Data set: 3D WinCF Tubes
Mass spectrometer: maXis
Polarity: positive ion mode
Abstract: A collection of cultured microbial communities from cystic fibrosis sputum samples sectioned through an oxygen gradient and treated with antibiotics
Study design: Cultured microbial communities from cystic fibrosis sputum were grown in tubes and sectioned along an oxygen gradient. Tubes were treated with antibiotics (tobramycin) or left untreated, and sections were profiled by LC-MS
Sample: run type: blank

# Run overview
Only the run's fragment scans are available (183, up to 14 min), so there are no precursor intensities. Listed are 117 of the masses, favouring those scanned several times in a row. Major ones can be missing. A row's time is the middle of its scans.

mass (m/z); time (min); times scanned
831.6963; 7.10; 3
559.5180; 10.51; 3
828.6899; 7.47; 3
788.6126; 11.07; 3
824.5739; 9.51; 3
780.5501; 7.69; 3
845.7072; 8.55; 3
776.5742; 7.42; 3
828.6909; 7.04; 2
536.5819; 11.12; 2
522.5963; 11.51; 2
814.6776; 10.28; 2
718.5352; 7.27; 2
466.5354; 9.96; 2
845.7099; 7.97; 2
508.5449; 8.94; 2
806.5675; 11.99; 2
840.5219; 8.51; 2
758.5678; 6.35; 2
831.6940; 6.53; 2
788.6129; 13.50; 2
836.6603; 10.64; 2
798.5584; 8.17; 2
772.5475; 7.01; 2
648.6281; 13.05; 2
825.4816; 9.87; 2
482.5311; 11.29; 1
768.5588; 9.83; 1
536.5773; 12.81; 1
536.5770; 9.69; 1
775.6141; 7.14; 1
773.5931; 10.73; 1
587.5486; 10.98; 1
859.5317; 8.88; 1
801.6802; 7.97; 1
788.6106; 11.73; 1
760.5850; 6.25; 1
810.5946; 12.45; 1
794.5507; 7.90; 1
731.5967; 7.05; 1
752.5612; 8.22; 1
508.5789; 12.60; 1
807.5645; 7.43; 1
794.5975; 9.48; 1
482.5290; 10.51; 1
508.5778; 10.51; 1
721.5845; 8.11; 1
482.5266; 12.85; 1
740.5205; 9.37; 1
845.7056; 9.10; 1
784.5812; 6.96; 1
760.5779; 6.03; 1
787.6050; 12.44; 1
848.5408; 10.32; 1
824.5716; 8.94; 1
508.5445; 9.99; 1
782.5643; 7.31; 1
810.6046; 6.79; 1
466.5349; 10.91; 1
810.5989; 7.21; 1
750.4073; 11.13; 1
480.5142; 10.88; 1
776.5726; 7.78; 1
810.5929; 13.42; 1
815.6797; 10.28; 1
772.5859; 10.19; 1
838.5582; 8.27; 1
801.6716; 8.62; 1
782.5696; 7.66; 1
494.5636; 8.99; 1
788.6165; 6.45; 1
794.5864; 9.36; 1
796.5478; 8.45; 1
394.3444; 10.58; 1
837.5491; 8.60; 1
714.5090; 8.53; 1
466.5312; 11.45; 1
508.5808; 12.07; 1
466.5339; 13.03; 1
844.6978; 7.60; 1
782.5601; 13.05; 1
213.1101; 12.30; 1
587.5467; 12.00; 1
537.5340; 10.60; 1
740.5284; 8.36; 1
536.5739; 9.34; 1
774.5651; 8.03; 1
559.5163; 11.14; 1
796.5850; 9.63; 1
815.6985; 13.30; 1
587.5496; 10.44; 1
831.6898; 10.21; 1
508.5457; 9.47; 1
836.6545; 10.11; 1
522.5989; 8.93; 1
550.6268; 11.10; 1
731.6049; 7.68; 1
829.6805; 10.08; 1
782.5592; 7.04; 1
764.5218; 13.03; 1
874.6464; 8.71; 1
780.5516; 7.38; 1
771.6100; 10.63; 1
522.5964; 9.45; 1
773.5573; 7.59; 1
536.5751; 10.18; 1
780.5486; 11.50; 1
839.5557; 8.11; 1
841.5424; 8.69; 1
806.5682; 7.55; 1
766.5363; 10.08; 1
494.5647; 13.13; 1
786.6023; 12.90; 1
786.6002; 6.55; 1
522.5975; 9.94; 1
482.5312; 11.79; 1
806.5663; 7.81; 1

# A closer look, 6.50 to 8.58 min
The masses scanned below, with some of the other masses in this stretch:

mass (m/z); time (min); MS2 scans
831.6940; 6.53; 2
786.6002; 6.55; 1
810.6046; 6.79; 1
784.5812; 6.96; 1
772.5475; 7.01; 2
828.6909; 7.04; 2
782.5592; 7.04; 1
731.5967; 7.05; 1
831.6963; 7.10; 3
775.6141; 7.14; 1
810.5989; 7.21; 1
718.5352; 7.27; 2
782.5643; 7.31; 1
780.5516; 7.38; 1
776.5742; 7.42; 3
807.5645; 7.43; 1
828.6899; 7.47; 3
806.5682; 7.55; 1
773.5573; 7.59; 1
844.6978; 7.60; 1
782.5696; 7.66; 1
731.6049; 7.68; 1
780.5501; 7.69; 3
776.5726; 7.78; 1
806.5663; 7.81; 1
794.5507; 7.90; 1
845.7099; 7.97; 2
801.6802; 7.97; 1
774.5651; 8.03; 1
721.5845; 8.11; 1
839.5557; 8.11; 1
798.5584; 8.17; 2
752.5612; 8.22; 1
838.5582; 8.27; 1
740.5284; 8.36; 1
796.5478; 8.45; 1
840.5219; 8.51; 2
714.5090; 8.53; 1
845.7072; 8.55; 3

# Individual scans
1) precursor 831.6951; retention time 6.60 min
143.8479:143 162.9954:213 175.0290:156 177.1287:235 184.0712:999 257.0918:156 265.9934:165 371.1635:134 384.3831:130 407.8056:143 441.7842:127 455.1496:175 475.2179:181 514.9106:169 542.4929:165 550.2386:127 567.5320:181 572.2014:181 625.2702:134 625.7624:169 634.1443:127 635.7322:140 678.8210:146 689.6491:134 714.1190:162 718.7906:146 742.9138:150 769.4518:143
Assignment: Tentative composition C47H96N2O7P+. A better scan would help confirm this.

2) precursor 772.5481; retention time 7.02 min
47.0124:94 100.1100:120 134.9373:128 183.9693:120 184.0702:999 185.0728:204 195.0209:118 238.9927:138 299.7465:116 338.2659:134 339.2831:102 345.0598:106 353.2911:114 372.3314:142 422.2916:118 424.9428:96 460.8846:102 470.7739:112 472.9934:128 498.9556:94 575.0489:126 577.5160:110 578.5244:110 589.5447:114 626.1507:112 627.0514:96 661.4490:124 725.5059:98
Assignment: Tentative composition C42H79NO9P+.

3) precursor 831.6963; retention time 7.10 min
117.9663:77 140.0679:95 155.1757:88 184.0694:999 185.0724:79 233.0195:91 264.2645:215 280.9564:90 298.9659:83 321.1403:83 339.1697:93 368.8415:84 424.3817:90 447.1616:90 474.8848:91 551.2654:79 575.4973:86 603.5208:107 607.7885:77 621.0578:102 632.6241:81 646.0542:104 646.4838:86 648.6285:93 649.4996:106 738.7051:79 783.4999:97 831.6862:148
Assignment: Tentative composition C47H96N2O7P+.

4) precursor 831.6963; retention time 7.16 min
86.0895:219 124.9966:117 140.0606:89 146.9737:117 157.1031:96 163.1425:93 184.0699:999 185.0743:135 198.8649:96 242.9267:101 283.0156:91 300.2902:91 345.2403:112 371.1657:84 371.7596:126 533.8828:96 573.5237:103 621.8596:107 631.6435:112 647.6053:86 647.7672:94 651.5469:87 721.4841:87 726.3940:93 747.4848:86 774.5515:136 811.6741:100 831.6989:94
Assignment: Tentative composition C47H96N2O7P+.

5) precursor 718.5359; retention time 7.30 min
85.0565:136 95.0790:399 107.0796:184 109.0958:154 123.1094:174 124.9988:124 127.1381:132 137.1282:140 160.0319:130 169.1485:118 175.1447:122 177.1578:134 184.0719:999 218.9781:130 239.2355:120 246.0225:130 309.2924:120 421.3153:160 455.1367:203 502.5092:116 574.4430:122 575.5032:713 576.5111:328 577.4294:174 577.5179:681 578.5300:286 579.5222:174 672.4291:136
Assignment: Tentative composition C39H77NO8P+.
Peak assignments: 124.9988: C2H6O4P+; 239.2355: C16H31O+; 575.5032: C37H67O4+; 576.5111: C33H71NO4P+ loss of C6H6O4; 577.5179: C37H69O4+ loss of C2H8NO4P; 578.5300: C33H73NO4P+ loss of C6H4O4

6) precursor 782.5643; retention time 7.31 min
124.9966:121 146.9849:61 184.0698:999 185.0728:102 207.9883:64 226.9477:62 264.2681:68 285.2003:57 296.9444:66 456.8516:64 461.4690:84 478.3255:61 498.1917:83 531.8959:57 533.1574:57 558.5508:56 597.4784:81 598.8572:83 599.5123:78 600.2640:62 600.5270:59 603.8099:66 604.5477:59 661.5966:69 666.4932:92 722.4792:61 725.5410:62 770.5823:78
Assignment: Tentative composition C44H81NO8P+.

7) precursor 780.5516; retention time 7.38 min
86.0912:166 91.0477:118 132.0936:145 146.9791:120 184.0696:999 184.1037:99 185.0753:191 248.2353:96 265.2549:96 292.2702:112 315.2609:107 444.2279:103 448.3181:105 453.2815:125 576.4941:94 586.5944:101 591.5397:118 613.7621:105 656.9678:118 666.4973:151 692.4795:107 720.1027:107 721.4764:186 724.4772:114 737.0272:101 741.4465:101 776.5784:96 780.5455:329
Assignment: Tentative composition C44H79NO8P+.

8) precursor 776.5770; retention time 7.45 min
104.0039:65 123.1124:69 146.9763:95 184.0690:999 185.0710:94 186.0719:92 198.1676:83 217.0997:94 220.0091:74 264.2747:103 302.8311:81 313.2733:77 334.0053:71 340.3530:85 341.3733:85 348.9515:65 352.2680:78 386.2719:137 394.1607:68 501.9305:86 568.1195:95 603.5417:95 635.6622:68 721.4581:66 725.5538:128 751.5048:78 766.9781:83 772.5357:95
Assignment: Tentative composition C42H83NO9P+. A better scan would help confirm this.

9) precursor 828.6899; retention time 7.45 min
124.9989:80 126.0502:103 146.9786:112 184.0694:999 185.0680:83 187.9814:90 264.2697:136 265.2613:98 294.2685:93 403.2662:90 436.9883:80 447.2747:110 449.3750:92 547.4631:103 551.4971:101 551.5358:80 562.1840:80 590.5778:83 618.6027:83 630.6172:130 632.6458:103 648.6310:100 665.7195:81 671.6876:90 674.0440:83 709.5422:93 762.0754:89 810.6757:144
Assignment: Mass differences fit H2O to 810.6757.

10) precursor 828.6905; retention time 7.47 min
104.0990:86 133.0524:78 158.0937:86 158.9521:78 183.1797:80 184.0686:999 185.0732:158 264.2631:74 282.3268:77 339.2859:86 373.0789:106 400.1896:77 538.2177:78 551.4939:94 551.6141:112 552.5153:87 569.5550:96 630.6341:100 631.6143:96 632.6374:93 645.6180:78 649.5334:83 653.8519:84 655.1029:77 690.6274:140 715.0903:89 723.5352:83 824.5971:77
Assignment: Tentative composition C48H94NO9+. A better scan would help confirm this. Much of the strong signal is not assigned to this ion.

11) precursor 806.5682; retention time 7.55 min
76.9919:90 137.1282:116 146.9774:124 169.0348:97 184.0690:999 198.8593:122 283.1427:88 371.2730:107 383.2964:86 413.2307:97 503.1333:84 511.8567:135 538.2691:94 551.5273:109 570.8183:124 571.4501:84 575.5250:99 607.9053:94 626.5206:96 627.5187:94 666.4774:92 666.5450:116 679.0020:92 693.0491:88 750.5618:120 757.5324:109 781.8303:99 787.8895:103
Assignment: Tentative composition C46H81NO8P+.

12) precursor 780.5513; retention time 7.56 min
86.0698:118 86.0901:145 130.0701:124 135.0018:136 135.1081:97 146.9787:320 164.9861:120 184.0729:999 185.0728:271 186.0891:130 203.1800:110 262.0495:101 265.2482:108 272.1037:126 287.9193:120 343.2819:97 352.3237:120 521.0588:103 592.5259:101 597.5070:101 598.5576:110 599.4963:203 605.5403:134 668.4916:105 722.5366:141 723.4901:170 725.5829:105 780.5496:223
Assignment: Tentative composition C44H79NO8P+. Likely class: Glycerophospholipids.
Peak assignments: 203.1800: C15H23+; 343.2819: C20H39O4+; 592.5259: C37H70NO4+ loss of C7H9O4P; 723.4901: C41H72O8P+ loss of C3H7N; 780.5496: precursor

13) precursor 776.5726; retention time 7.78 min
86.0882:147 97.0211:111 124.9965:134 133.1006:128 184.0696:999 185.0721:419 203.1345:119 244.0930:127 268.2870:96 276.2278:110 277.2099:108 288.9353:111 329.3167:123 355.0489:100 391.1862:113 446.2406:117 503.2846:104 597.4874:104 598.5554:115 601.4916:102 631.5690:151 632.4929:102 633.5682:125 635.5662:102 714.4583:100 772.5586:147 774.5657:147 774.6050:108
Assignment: Tentative composition C42H83NO9P+. A better scan would help confirm this.

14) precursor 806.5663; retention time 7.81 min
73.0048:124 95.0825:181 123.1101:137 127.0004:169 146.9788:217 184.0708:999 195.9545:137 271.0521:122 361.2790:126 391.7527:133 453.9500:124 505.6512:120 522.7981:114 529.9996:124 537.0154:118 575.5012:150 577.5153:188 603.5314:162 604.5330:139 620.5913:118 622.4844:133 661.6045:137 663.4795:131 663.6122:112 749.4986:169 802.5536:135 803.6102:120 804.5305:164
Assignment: C46H81NO8P+; most likely C46H80NO8P as [M+H]+. No structure assigned.

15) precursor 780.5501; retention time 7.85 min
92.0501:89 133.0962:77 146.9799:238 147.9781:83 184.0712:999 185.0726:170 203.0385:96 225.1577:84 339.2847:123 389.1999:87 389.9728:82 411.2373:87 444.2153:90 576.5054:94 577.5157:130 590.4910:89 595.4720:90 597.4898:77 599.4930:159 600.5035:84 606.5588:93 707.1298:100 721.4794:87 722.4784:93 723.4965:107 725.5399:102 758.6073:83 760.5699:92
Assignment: A weak lead: PC 36:4;O, C44H80NO9P, [M+H-H2O]+.
Peak assignments: 92.0501: C6H6N+; 147.9781: C3H3NO4P+; 444.2153: C21H35NO7P+; 576.5054: C33H71NO4P+; 577.5157: C37H69O4+; 590.4910: C33H69NO5P+ loss of C11H10O3; 721.4794: C41H70O8P+ loss of C3H9N; 722.4784: C40H69NO8P+ loss of C4H10; 723.4965: C41H72O8P+ loss of C3H7N; 725.5399: C42H78O7P+ loss of C2HNO

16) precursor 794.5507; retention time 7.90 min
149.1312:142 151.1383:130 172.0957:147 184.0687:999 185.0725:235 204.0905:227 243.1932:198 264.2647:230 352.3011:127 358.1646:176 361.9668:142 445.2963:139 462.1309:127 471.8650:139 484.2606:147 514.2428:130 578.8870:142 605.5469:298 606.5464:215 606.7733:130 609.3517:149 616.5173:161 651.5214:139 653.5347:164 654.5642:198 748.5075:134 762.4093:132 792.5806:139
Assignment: Mass differences fit C2H6O to 748.5075, C2H8NO4P to 653.5347.

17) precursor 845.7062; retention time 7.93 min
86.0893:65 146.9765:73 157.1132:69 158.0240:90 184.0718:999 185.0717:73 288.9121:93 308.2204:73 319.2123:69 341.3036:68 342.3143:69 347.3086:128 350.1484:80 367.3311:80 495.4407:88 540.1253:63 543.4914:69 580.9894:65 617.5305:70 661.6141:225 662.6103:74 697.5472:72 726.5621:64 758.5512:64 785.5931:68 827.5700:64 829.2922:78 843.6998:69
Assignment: A weak lead: PC O-40:2, C48H94NO7P, [M+NH4]+. A better scan would help confirm this.
Peak assignments: 308.2204: C18H30NO3+; 341.3036: C21H41O3+; 342.3143: C24H40N+; 367.3311: C22H43N2O2+; 543.4914: C33H68O3P+; 661.6141: C43H81O4+

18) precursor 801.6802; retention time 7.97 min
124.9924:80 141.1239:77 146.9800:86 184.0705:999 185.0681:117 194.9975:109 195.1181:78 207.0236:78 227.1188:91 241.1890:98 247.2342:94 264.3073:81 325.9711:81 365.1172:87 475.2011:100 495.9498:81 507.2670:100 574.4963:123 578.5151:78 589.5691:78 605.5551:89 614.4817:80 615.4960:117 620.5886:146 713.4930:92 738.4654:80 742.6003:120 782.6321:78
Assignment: Tentative composition C46H94N2O6P+.

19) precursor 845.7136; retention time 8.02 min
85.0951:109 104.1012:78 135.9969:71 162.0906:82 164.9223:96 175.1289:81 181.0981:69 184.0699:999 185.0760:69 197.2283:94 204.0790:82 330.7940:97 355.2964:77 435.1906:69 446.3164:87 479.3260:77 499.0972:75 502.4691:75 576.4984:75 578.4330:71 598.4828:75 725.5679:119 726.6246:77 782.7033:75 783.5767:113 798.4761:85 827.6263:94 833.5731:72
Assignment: Tentative composition C48H98N2O7P+.

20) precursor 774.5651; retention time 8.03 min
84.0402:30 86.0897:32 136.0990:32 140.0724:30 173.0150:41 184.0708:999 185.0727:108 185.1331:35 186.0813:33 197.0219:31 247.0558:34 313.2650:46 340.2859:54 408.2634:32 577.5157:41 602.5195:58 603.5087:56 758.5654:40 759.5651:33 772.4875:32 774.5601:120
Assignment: Tentative composition C42H81NO9P+. Likely class: Glycerophospholipids.
Peak assignments: 340.2859: C20H38NO3+; 577.5157: C37H69O4+ loss of C5H12NO5P; 603.5087: C35H72O5P+ loss of C7H9NO4; 774.5601: precursor

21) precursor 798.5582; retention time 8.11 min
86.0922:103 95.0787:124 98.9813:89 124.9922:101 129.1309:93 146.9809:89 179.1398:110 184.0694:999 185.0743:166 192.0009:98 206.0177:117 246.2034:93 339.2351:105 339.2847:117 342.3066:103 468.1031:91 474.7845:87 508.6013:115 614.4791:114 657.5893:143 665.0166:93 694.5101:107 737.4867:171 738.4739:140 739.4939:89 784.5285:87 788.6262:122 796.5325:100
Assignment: Tentative composition C44H81NO9P+. A better scan would help confirm this.

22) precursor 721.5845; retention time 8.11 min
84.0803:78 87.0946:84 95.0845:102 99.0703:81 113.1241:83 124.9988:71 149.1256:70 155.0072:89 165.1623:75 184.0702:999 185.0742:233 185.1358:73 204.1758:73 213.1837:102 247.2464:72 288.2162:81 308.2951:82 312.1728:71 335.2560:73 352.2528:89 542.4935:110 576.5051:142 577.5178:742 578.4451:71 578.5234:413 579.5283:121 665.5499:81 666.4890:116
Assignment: Tentative composition C39H82N2O7P+. A better scan would help confirm this.

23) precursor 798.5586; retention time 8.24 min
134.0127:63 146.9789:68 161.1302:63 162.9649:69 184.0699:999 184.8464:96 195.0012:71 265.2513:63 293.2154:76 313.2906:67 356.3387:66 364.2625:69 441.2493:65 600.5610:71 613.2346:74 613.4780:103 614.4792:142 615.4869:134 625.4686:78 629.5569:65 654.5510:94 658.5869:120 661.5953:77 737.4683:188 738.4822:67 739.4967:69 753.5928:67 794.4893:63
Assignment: Tentative composition C44H81NO9P+. A better scan would help confirm this.

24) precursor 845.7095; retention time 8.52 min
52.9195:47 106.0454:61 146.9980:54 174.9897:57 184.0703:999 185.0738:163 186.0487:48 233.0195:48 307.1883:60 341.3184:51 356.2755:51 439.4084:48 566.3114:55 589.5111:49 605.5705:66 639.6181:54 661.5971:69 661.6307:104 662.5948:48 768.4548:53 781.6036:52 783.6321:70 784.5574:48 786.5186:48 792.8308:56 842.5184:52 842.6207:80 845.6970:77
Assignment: Tentative composition C48H98N2O7P+.

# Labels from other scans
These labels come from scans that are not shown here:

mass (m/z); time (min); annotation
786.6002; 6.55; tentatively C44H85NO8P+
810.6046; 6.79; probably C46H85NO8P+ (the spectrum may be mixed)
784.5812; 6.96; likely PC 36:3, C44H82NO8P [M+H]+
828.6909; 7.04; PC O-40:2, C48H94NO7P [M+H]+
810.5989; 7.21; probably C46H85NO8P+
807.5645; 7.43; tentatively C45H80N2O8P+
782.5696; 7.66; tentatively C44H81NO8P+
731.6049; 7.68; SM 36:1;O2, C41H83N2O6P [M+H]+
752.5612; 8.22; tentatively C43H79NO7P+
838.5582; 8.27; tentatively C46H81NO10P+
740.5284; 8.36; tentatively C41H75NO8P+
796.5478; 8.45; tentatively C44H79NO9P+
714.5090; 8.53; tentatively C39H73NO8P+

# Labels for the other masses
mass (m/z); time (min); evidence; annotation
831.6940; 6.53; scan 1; tentatively C47H96N2O7P+
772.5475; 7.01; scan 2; tentatively C42H79NO9P+
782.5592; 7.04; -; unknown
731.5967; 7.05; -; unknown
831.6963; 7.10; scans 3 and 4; tentatively C47H96N2O7P+
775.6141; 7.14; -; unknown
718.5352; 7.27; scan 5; tentatively C39H77NO8P+
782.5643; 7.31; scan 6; tentatively C44H81NO8P+
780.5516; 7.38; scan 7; tentatively C44H79NO8P+
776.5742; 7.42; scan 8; tentatively C42H83NO9P+
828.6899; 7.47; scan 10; tentatively C48H94NO9+ (the spectrum may be mixed)
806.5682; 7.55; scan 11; tentatively C46H81NO8P+
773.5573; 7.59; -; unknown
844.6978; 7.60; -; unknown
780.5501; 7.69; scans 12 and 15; tentatively PC 36:4;O, C44H80NO9P [M+H-H2O]+
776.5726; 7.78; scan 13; tentatively C42H83NO9P+
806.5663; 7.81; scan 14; probably C46H80NO8P [M+H]+
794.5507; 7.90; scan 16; unknown
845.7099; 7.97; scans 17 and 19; tentatively PC O-40:2, C48H94NO7P [M+NH4]+
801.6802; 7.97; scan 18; tentatively C46H94N2O6P+
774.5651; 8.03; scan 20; tentatively C42H81NO9P+
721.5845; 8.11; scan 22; tentatively C39H82N2O7P+
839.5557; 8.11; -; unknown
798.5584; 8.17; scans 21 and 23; tentatively C44H81NO9P+
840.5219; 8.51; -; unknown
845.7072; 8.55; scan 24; tentatively C48H98N2O7P+